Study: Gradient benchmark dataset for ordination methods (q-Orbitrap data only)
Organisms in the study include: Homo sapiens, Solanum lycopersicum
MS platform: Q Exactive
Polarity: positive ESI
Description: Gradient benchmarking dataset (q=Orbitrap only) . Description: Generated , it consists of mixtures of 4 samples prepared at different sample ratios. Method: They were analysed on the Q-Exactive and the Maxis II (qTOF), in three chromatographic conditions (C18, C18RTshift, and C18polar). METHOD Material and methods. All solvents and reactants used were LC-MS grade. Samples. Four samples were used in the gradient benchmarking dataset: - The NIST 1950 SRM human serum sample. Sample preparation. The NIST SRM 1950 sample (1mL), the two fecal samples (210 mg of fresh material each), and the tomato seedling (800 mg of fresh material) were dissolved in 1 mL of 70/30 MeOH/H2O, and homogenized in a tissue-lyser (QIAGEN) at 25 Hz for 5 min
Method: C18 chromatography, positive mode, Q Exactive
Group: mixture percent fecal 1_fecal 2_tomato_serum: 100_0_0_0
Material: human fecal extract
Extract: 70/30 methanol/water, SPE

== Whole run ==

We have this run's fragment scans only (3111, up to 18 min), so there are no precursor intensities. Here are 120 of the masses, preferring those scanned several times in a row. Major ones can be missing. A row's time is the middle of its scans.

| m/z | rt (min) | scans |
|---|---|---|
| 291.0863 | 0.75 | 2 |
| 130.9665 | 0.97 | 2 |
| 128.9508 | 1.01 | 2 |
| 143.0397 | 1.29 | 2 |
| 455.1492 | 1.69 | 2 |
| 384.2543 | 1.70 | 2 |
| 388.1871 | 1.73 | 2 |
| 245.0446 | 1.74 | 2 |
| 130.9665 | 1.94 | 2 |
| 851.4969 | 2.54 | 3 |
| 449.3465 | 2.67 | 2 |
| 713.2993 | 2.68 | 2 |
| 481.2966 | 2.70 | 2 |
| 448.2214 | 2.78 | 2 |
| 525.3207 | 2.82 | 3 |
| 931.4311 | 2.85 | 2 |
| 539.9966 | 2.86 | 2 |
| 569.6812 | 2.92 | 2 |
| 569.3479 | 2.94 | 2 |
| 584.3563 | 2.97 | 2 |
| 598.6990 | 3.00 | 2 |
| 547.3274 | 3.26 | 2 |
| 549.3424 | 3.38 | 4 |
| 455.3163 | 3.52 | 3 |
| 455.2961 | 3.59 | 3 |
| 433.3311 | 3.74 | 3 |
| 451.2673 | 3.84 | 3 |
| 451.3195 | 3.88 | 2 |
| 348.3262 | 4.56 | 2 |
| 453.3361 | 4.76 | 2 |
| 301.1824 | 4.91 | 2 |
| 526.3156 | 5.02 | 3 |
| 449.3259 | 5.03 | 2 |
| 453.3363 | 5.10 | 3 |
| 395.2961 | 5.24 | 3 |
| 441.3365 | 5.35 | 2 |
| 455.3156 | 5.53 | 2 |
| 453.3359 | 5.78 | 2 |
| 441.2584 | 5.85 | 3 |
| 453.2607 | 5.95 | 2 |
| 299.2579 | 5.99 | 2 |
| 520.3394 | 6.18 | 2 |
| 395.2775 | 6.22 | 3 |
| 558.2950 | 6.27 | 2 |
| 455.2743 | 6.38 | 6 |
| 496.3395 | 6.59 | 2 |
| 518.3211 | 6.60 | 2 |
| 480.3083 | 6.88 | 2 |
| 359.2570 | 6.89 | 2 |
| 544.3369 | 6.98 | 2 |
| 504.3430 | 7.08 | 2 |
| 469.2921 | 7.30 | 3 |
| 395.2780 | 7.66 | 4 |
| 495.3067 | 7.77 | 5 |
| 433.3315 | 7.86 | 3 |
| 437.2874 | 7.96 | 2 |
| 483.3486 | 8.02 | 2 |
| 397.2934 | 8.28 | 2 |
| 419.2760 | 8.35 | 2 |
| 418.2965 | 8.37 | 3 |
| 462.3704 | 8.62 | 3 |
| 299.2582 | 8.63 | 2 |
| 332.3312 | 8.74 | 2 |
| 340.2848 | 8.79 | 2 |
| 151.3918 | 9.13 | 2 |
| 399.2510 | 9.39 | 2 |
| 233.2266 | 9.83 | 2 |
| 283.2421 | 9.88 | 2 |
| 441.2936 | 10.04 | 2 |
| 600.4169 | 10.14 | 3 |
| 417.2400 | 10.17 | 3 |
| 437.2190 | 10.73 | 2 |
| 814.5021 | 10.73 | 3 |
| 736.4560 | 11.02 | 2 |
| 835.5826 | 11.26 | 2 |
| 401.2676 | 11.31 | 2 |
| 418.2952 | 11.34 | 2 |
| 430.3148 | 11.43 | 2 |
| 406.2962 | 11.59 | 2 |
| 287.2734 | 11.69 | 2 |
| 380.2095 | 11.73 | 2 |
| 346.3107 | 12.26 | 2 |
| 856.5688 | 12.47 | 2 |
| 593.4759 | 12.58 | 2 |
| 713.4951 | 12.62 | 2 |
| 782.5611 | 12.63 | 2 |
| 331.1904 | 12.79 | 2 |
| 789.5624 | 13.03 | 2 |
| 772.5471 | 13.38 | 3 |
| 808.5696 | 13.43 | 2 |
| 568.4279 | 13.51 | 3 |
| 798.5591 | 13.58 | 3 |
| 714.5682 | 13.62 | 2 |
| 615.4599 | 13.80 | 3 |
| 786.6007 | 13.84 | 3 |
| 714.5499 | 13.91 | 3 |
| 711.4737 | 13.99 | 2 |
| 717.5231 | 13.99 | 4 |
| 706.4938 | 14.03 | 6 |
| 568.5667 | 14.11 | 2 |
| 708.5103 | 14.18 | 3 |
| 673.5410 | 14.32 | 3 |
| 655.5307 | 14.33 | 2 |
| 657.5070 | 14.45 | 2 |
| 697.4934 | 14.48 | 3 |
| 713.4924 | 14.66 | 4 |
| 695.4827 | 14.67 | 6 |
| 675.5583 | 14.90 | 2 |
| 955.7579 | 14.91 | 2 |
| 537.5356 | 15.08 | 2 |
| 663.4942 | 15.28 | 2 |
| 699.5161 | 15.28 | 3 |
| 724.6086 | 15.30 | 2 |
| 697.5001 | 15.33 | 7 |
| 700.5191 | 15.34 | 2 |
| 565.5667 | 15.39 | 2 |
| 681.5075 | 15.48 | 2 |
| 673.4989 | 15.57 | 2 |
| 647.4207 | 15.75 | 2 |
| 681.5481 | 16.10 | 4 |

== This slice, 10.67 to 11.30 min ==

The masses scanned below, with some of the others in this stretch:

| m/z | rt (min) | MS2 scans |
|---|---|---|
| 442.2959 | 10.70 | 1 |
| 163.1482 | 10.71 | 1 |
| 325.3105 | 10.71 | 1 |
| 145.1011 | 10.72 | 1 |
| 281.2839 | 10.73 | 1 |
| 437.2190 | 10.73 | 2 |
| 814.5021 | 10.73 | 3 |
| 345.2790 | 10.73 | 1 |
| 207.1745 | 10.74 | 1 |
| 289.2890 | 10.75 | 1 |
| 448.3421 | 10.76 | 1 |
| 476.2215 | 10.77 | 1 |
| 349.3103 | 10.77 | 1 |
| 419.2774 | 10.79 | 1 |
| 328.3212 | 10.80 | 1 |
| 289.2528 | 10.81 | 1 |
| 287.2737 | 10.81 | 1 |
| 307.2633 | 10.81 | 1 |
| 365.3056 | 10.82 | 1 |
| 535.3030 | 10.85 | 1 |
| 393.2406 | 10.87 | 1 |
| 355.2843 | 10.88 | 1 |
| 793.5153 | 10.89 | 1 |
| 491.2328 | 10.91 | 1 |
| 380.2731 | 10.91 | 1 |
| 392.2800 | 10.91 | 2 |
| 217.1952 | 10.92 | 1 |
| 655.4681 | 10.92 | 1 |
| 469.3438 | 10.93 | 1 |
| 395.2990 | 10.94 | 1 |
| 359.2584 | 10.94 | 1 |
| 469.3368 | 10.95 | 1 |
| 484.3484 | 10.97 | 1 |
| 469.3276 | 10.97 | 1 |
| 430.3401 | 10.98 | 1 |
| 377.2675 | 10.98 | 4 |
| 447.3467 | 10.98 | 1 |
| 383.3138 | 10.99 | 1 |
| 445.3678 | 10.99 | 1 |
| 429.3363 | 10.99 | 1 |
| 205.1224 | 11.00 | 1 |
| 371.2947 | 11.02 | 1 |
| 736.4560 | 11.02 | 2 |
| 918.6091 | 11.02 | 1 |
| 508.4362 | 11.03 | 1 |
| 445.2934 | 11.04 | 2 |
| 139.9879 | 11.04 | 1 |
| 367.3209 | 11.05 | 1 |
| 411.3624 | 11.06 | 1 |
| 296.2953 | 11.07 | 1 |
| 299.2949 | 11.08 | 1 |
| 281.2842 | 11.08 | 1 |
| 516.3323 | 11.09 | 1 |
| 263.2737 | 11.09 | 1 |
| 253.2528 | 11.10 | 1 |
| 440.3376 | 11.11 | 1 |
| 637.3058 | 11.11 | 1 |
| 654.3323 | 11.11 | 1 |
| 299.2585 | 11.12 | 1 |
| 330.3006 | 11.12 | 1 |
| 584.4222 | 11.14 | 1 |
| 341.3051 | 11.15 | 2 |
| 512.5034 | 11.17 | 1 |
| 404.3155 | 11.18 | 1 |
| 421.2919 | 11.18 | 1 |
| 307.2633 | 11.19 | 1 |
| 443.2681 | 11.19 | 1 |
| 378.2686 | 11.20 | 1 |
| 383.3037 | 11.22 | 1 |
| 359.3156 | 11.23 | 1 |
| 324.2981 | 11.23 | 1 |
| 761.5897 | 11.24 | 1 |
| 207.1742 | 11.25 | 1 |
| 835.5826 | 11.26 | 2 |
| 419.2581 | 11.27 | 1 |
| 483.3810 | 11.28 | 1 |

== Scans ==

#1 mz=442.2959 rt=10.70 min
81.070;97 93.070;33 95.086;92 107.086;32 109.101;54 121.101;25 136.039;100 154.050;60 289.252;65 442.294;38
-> Level 3: related to the [M+H]+ ion of a known compound, CC(Nc1cc(C(=O)O)ccc1O)C1CCC2C3CCC4CC(O)CCC4(C)C3CCC12C, with -CH2 (-14.0157 Da). Ion C27H40NO4+, neutral C27H39NO4. The scaffold is a hypothesis.
Fragment ions:
- 442.294: C27H40NO4+ (precursor)
- 289.252: C20H33O+
- 154.050: C7H8NO3+
- 136.039: C7H6NO2+
- 109.101: C8H13+
- 107.086: C8H11+
- 95.086: C7H11+
- 93.070: C7H9+
- 81.070: C6H9+

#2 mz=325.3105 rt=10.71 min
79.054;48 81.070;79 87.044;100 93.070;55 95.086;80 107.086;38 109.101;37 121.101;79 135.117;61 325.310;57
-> A weak lead: FA 21:1, C21H40O2, [M+H]+.
Fragment ions:
- 325.310: C21H41O2+ (precursor)
- 109.101: C8H13+
- 107.086: C8H11+
- 95.086: C7H11+
- 93.070: C7H9+
- 87.044: C4H7O2+
- 81.070: C6H9+
- 79.054: C6H7+

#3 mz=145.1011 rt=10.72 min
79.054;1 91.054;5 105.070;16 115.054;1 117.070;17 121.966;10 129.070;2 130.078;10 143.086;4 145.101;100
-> The ion is C11H13+. May be an in-source fragment.
Fragment ions:
- 145.101: C11H13+ (precursor)
- 130.078: C10H10+•
- 129.070: C10H9+
- 117.070: C9H9+
- 115.054: C9H7+
- 105.070: C8H9+
- 91.054: C7H7+
- 79.054: C6H7+

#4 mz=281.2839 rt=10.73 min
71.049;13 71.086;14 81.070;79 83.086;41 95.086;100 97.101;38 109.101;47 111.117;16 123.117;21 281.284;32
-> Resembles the [M+H]+ spectrum of FA 20:2 (m/z 309.2788); the precursor differs by -CO. So [M+H]+ of C19H36O. The scaffold is a hypothesis.
Fragment ions:
- 281.284: C19H37O+ (precursor)
- 111.117: C8H15+
- 109.101: C8H13+
- 97.101: C7H13+
- 95.086: C7H11+
- 83.086: C6H11+
- 81.070: C6H9+
- 71.086: C5H11+

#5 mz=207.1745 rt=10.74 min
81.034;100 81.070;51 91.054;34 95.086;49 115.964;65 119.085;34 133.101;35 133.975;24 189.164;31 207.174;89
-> The ion is C14H23O+.
Fragment ions:
- 207.174: C14H23O+ (precursor)
- 189.164: C14H21+
- 119.085: C9H11+
- 95.086: C7H11+
- 91.054: C7H7+
- 81.070: C6H9+
- 81.034: C5H5O+

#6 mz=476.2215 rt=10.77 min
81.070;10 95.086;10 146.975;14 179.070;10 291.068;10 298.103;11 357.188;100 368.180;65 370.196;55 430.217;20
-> Mass differences fit CH2O2 to 430.217. Ranked ion formulas (unconfirmed): C24H34N3O5S+ 0.69. If right, neutral C24H33N3O5S, [M+H]+. If C24H34N3O5S+: fragment formulas: 430.217 C23H32N3O3S+, 357.188 C22H29O2S+, 291.068 C15H15O4S+, 179.070 C10H11O3+, 146.975 C4H3O4S+, 95.086 C7H11+, 81.070 C6H9+. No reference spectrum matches.

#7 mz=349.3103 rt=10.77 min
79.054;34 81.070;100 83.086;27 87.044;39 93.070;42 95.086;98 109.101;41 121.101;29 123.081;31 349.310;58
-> The ion is C23H41O2+.
Fragment ions:
- 349.310: C23H41O2+ (precursor)
- 123.081: C8H11O+
- 109.101: C8H13+
- 95.086: C7H11+
- 93.070: C7H9+
- 87.044: C4H7O2+
- 83.086: C6H11+
- 81.070: C6H9+
- 79.054: C6H7+

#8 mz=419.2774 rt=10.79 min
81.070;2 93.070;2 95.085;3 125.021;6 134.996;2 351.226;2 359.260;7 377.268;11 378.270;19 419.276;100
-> Tentative composition C23H40NaO5+. Another ion of the same compound would help confirm this.

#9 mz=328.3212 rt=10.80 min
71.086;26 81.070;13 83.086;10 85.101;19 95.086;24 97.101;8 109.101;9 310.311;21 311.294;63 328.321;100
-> [M+H]+ of C20H41NO2: NAE 18:0, CCCCCCCCCCCCCCCCCC(=O)NCCO, or an isomer much like it. Likely class: Organonitrogen compounds.
Fragment ions:
- 328.321: C20H42NO2+ (precursor)
- 311.294: C20H39O2+
- 310.311: C20H40NO+
- 109.101: C8H13+
- 97.101: C7H13+
- 95.086: C7H11+
- 85.101: C6H13+
- 83.086: C6H11+
- 81.070: C6H9+
- 71.086: C5H11+
Structure candidates for C20H41NO2 [M+H]+, most likely first:
- NAE 18:0, CCCCCCCCCCCCCCCCCC(=O)NCCO (40%)
- something else (60%)

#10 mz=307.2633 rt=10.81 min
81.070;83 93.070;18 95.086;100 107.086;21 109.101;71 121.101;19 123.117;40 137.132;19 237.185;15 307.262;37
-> Ion C20H35O2+, likely [M+H]+ of C20H34O2; structure open.
Fragment ions:
- 307.262: C20H35O2+ (precursor)
- 237.185: C15H25O2+
- 137.132: C10H17+
- 109.101: C8H13+
- 107.086: C8H11+
- 95.086: C7H11+
- 93.070: C7H9+
- 81.070: C6H9+

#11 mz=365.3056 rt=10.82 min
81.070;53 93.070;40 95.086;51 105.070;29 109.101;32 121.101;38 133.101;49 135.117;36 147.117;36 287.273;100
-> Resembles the [M+H-H2O]+ spectrum of MG 18:1 (m/z 339.2894); the precursor differs by +C2H2. That gives C23H41O3+. The link is tentative.
Fragment ions:
- 147.117: C11H15+
- 109.101: C8H13+
- 105.070: C8H9+
- 95.086: C7H11+
- 93.070: C7H9+
- 81.070: C6H9+

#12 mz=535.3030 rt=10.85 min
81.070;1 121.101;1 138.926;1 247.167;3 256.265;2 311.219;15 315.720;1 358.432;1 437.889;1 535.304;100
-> By mass alone: 81.070 C6H9+. No formula scored well. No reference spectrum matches.

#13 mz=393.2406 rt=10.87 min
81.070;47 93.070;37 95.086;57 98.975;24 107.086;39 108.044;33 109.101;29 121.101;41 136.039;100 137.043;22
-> Ion C21H38KO4+, likely [M+K]+ of C21H38O4; structure open. Another ion of the same compound would help confirm this.
Fragment ions:
- 109.101: C8H13+
- 107.086: C8H11+
- 95.086: C7H11+
- 93.070: C7H9+
- 81.070: C6H9+

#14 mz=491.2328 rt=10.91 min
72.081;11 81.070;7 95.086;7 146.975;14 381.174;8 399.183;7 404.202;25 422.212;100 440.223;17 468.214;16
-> By mass alone: 95.086 C7H11+, 81.070 C6H9+, 72.081 C4H10N+. Ranked ion formulas (unconfirmed): C24H35N4O5S+ 0.22. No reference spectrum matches.

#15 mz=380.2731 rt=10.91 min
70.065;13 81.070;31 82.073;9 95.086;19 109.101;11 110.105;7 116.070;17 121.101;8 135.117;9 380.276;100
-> By mass alone: 116.070 C5H10NO2+, 109.101 C8H13+, 95.086 C7H11+, 81.070 C6H9+, 70.065 C4H8N+. No formula scored well. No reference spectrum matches.

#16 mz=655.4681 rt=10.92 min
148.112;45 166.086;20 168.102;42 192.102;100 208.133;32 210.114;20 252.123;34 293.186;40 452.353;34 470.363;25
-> Ion C39H63N2O6+, likely [M+H]+ of C39H62N2O6; structure open. Likely class: Steroids and steroid derivatives.
Fragment ions:
- 470.363: C30H48NO3+
- 452.353: C30H46NO2+
- 293.186: C16H25N2O3+
- 252.123: C13H18NO4+
- 208.133: C12H18NO2+
- 192.102: C11H14NO2+
- 168.102: C9H14NO2+
- 166.086: C9H12NO2+
- 148.112: C10H14N+
Structure candidates for C39H62N2O6 [M+H]+, most likely first:
- CNC(=O)CCC1CC(C)C2C(O1)C(O)C1(C)C3CCC4C(C)(C)C(OC5CN(C(=O)CC6CC6)CCO5)CCC45CC35CCC21C (22%)
- CC(=O)NCCC1CC(C)C2C(O1)C(O)C1(C)C3CCC4C(C)(C)C(OC5CN(C(=O)CC6CC6)CCO5)CCC45CC35CCC21C (3%)
- CCCCCCCCCCCCCCCC(=O)OC1COCC2OC(CC(=O)NC3CCC3)CCC2N(C(=O)Cc2ccccc2)C1 (in silico) (3%)
- something else (72%)

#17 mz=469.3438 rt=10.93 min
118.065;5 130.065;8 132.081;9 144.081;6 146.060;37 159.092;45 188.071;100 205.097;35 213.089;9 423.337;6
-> A weak lead: FA 18:1 amide of tryptophan, C29H44N2O3, [M+H]+.
Fragment ions:
- 423.337: C28H43N2O+
- 205.097: C11H13N2O2+
- 188.071: C11H10NO2+
- 159.092: C10H11N2+
- 146.060: C9H8NO+
- 144.081: C10H10N+
- 132.081: C9H10N+
- 130.065: C9H8N+
- 118.065: C8H8N+

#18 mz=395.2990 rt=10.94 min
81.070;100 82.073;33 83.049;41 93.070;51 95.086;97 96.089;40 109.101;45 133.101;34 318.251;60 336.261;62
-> By mass alone: 109.101 C8H13+, 95.086 C7H11+, 93.070 C7H9+, 83.049 C5H7O+, 81.070 C6H9+. No formula scored well. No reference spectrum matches.

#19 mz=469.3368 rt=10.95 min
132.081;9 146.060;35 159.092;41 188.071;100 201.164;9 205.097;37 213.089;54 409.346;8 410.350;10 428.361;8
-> By mass alone: 159.092 C10H11N2+, 132.081 C9H10N+. No formula scored well. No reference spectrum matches.

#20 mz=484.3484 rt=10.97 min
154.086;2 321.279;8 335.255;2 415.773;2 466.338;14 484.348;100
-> Mass differences fit H2O to 466.338. Ranked ion formulas (unconfirmed): C23H50NO9+ 0.87. If right, neutral C23H49NO9, [M+H]+. If C23H50NO9+: assigned product ions: 466.338 C23H48NO8+, 321.279 C21H37O2+, 154.086 C8H12NO2+. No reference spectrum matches.

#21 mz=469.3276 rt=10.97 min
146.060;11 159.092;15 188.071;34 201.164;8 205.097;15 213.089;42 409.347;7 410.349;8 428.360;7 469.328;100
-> By mass alone: 159.092 C10H11N2+. No formula scored well. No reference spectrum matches.

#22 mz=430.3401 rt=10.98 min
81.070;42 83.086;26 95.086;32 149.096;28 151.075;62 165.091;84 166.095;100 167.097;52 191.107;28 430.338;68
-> By mass alone: 165.091 C10H13O2+, 151.075 C9H11O2+, 149.096 C10H13O+, 95.086 C7H11+, 83.086 C6H11+, 81.070 C6H9+. No formula scored well. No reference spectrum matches.

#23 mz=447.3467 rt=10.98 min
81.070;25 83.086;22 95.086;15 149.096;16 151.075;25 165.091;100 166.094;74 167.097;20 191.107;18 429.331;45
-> By mass alone: 165.091 C10H13O2+, 149.096 C10H13O+, 95.086 C7H11+, 83.086 C6H11+, 81.070 C6H9+. No formula scored well. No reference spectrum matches.

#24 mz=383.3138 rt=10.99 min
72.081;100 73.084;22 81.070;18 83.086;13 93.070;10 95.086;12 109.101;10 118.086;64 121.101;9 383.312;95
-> By mass alone: 118.086 C5H12NO2+, 109.101 C8H13+, 95.086 C7H11+, 93.070 C7H9+, 83.086 C6H11+, 81.070 C6H9+, 72.081 C4H10N+. No formula scored well. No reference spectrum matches.

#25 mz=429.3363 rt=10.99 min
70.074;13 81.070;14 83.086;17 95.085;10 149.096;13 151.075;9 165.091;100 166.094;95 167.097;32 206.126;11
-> By mass alone: 165.091 C10H13O2+, 149.096 C10H13O+, 95.085 C7H11+, 83.086 C6H11+, 81.070 C6H9+. No formula scored well. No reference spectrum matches.

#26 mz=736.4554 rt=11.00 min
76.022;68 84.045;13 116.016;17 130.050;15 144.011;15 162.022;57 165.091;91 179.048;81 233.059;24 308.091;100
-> The ion is C39H66N3O8S+.
Fragment ions:
- 165.091: C10H13O2+
- 162.022: C5H8NO3S+
- 144.011: C5H6NO2S+
- 130.050: C5H8NO3+
- 116.016: C4H6NOS+
- 84.045: C4H6NO+
- 76.022: C2H6NS+

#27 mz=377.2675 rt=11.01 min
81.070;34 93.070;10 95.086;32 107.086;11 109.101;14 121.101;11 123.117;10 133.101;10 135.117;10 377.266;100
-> Ranked ion formulas (unconfirmed): C23H37O4+ 0.83. If C23H37O4+: fragments: 109.101 C8H13+, 107.086 C8H11+, 95.086 C7H11+, 93.070 C7H9+, 81.070 C6H9+. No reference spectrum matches.

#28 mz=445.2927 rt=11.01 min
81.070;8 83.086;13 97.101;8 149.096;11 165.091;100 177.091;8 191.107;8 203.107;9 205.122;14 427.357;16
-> Tentative composition C25H42NaO5+. Another ion of the same compound would help confirm this.
Fragment ions:
- 205.122: C13H17O2+
- 203.107: C13H15O2+
- 191.107: C12H15O2+
- 177.091: C11H13O2+
- 165.091: C10H13O2+
- 149.096: C10H13O+
- 97.101: C7H13+
- 83.086: C6H11+
- 81.070: C6H9+

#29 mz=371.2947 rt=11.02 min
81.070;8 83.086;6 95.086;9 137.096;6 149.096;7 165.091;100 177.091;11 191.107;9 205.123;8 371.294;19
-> The ion is C25H39O2+.
Fragment ions:
- 371.294: C25H39O2+ (precursor)
- 205.123: C13H17O2+
- 191.107: C12H15O2+
- 177.091: C11H13O2+
- 165.091: C10H13O2+
- 149.096: C10H13O+
- 137.096: C9H13O+
- 95.086: C7H11+
- 83.086: C6H11+
- 81.070: C6H9+

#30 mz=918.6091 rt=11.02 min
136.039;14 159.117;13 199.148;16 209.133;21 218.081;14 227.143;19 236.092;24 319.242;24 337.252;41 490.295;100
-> By mass alone: 159.117 C12H15+. No formula scored well. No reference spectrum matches.

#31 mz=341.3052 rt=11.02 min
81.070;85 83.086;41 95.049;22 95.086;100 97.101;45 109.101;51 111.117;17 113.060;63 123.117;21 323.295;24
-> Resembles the [M+H]+ spectrum of FA 22:1 (m/z 339.3258); the precursor differs by +O -CH2. Formula C21H40O3, [M+H]+. The scaffold is a hypothesis.
Fragment ions:
- 323.295: C21H39O2+
- 113.060: C6H9O2+
- 111.117: C8H15+
- 109.101: C8H13+
- 97.101: C7H13+
- 95.086: C7H11+
- 95.049: C6H7O+
- 83.086: C6H11+
- 81.070: C6H9+

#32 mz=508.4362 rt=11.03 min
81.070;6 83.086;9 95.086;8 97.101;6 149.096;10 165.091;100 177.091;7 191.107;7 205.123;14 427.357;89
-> Ion C31H58NO4+, likely [M+NH4]+ of C31H54O4; structure open. Likely class: Prenol lipids.
Fragment ions:
- 427.357: C29H47O2+
- 205.123: C13H17O2+
- 191.107: C12H15O2+
- 177.091: C11H13O2+
- 165.091: C10H13O2+
- 149.096: C10H13O+
- 97.101: C7H13+
- 95.086: C7H11+
- 83.086: C6H11+
- 81.070: C6H9+

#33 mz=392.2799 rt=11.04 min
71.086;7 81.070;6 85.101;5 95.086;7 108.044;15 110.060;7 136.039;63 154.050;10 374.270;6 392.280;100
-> The ion is C23H38NO4+. Likely class: Benzene and substituted derivatives.
Fragment ions:
- 392.280: C23H38NO4+ (precursor)
- 374.270: C23H36NO3+
- 154.050: C7H8NO3+
- 136.039: C7H6NO2+
- 110.060: C6H8NO+
- 108.044: C6H6NO+
- 95.086: C7H11+
- 85.101: C6H13+
- 81.070: C6H9+
- 71.086: C5H11+

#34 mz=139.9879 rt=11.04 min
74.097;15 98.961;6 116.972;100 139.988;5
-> Likely inorganic or metal-containing ion.

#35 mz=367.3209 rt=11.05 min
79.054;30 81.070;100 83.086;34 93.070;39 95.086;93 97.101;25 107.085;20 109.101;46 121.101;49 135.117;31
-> The ion is C23H43O3+.
Fragment ions:
- 109.101: C8H13+
- 107.085: C8H11+
- 97.101: C7H13+
- 95.086: C7H11+
- 93.070: C7H9+
- 83.086: C6H11+
- 81.070: C6H9+
- 79.054: C6H7+

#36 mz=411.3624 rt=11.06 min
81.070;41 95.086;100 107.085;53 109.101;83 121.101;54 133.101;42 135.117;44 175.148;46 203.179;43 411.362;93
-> Level 3: related to the [M+H-H2O]+ ion of Beta-Boswellic acid, CC1CCC2(C)CCC3(C)C(=CCC4C5(C)CCC(O)C(C)(C(=O)O)C5CCC43C)C2C1C, with -CO (-27.9949 Da). Ion formula C29H47O+. The scaffold is a hypothesis.
Fragment ions:
- 411.362: C29H47O+ (precursor)
- 203.179: C15H23+
- 175.148: C13H19+
- 109.101: C8H13+
- 107.085: C8H11+
- 95.086: C7H11+
- 81.070: C6H9+

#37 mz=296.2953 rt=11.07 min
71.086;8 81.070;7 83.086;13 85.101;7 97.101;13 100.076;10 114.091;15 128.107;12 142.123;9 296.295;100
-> Ion C19H38NO+, likely [M+H]+ of C19H37NO; structure open.
Fragment ions:
- 296.295: C19H38NO+ (precursor)
- 142.123: C8H16NO+
- 128.107: C7H14NO+
- 114.091: C6H12NO+
- 100.076: C5H10NO+
- 97.101: C7H13+
- 85.101: C6H13+
- 83.086: C6H11+
- 81.070: C6H9+
- 71.086: C5H11+

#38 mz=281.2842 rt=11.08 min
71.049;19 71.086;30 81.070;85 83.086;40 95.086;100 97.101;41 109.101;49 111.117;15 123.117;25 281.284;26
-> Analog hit: FA 20:2 | [M+H]+ | delta -27.9949 | -CO. That gives C19H36O ([M+H]+). The formula is firmer than the structure.
Fragment ions:
- 281.284: C19H37O+ (precursor)
- 111.117: C8H15+
- 109.101: C8H13+
- 97.101: C7H13+
- 95.086: C7H11+
- 83.086: C6H11+
- 81.070: C6H9+
- 71.086: C5H11+

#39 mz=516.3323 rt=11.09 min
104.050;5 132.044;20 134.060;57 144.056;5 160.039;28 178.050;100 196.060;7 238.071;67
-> Level 4: C30H46NO6+.
Fragment ions:
- 238.071: C11H12NO5+
- 196.060: C9H10NO4+
- 178.050: C9H8NO3+
- 160.039: C9H6NO2+
- 134.060: C8H8NO+
- 132.044: C8H6NO+
- 104.050: C7H6N+

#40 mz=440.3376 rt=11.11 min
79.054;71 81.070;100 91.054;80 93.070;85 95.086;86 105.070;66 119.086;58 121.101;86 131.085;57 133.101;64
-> Tentative composition C25H46NO5+.
Fragment ions:
- 131.085: C10H11+
- 119.086: C9H11+
- 105.070: C8H9+
- 95.086: C7H11+
- 93.070: C7H9+
- 91.054: C7H7+
- 81.070: C6H9+
- 79.054: C6H7+

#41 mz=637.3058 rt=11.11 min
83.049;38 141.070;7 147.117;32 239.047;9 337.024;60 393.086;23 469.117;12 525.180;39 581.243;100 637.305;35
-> Tentative composition C33H51O8P2+.
Fragment ions:
- 637.305: C33H51O8P2+ (precursor)
- 581.243: C29H43O8P2+
- 525.180: C25H35O8P2+
- 469.117: C21H27O8P2+
- 393.086: C15H23O8P2+
- 337.024: C11H15O8P2+
- 239.047: C11H12O4P+
- 147.117: C11H15+
- 141.070: C11H9+
- 83.049: C5H7O+
Structure candidates for C33H50O8P2 [M+H]+, most likely first:
- CC(C)(C)c1ccc(OP2(=O)OCC3(CO2)COP(=O)(Oc2ccc(C(C)(C)C)cc2C(C)(C)C)OC3)c(C(C)(C)C)c1 (31%)
- something else (69%)

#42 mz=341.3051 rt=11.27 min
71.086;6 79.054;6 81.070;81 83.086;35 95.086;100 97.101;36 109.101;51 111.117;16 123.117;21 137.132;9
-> The ion is C21H41O3+.
Fragment ions:
- 137.132: C10H17+
- 111.117: C8H15+
- 109.101: C8H13+
- 97.101: C7H13+
- 95.086: C7H11+
- 83.086: C6H11+
- 81.070: C6H9+
- 79.054: C6H7+
- 71.086: C5H11+

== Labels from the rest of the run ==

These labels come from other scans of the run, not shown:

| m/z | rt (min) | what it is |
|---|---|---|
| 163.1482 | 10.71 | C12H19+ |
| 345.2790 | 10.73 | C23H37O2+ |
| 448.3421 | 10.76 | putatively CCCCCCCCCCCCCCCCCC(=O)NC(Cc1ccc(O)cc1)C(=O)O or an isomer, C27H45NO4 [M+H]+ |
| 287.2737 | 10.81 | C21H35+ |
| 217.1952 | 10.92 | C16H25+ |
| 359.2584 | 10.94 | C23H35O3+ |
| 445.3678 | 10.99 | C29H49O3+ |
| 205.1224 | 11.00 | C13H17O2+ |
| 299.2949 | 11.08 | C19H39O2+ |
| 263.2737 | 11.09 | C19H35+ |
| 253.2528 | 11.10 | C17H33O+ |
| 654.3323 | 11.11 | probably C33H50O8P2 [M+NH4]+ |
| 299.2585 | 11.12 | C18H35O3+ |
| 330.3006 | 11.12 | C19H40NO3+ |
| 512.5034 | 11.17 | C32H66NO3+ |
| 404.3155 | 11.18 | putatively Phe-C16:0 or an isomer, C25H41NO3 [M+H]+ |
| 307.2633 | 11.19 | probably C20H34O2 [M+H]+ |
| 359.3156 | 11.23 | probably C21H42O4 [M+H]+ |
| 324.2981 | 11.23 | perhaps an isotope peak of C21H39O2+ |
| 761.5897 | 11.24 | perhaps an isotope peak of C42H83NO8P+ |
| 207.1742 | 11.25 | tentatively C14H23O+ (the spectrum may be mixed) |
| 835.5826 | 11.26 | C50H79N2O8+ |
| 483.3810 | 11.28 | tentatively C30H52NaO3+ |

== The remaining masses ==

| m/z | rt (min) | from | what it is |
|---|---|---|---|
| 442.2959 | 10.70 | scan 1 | probably C27H39NO4 [M+H]+ |
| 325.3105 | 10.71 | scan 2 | tentatively FA 21:1, C21H40O2 [M+H]+ |
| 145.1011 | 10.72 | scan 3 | C11H13+ |
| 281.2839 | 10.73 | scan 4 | probably C19H36O [M+H]+ |
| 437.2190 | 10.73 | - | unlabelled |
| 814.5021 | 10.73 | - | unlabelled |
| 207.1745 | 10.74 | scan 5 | C14H23O+ |
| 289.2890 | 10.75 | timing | probably [M+H-2H2O]+ of the molecule that gives 325.3105 (tentatively FA 21:1) |
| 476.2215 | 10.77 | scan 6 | unlabelled |
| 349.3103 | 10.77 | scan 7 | C23H41O2+ |
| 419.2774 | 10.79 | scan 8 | tentatively C23H40NaO5+ |
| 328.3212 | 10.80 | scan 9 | NAE 18:0 or an isomer, C20H41NO2 [M+H]+ |
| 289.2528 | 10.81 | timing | probably [M+H-H2O]+ of the molecule that gives 307.2633 (C20H34O2) |
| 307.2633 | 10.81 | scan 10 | probably C20H34O2 [M+H]+ |
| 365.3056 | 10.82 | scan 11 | C23H41O3+ |
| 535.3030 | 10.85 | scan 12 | unlabelled |
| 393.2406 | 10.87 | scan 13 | probably C21H38O4 [M+K]+ |
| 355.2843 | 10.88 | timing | probably [M+H]+ of the molecule that gives 393.2406 (C21H38O4) |
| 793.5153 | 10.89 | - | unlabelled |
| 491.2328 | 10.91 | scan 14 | unlabelled |
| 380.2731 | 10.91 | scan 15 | unlabelled |
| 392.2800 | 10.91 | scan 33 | C23H38NO4+ |
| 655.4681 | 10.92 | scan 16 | probably C39H62N2O6 [M+H]+ |
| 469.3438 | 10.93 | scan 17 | tentatively FA 18:1 amide of tryptophan, C29H44N2O3 [M+H]+ |
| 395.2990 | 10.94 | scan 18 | unlabelled |
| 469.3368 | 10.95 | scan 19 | unlabelled |
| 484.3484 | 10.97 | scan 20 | unlabelled |
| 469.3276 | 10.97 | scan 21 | unlabelled |
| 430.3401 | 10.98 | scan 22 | unlabelled |
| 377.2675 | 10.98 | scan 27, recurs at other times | unlabelled (perhaps background, or a peak's tail) |
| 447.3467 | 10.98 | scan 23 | unlabelled |
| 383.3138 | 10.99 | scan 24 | unlabelled |
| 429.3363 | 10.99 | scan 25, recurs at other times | unlabelled (perhaps background, or a peak's tail) |
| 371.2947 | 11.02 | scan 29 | C25H39O2+ |
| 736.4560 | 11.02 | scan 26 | C39H66N3O8S+ |
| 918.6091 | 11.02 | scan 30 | unlabelled |
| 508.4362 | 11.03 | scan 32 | probably C31H54O4 [M+NH4]+ |
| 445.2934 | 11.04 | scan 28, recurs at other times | tentatively C25H42NaO5+ (perhaps background, or a peak's tail) |
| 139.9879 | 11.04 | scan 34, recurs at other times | probably an inorganic or metal-containing ion (perhaps background, or a peak's tail) |
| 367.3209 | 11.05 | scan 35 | C23H43O3+ |
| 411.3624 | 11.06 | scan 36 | C29H47O+ |
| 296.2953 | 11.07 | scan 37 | probably C19H37NO [M+H]+ |
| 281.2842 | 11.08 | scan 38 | probably C19H36O [M+H]+ |
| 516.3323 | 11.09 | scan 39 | C30H46NO6+ |
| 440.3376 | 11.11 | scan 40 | tentatively C25H46NO5+ |
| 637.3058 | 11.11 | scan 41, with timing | probably [M+H]+ of the molecule that gives 654.3323 (C33H50O8P2) |
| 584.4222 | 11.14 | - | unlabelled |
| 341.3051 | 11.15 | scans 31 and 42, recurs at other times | probably C21H40O3 [M+H]+ (perhaps background, or a peak's tail) |
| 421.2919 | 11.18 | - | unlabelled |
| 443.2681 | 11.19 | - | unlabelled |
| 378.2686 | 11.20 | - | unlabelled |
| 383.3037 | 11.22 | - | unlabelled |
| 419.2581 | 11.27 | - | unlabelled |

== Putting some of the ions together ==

- At 10.71 min, 2 masses probably come from one molecule, tentatively FA 21:1 (C21H40O2): 325.3105 [M+H]+ and 289.2890 [M+H-2H2O]+.
- At 10.81 min, 2 masses probably come from one molecule, C20H34O2: 307.2633 [M+H]+ and 289.2528 [M+H-H2O]+.
- At 10.87 min, 2 masses probably come from one molecule, C21H38O4: 393.2406 [M+K]+ and 355.2843 [M+H]+.
- At 11.11 min, 2 masses probably come from one molecule, C33H50O8P2: 654.3323 [M+NH4]+ and 637.3058 [M+H]+.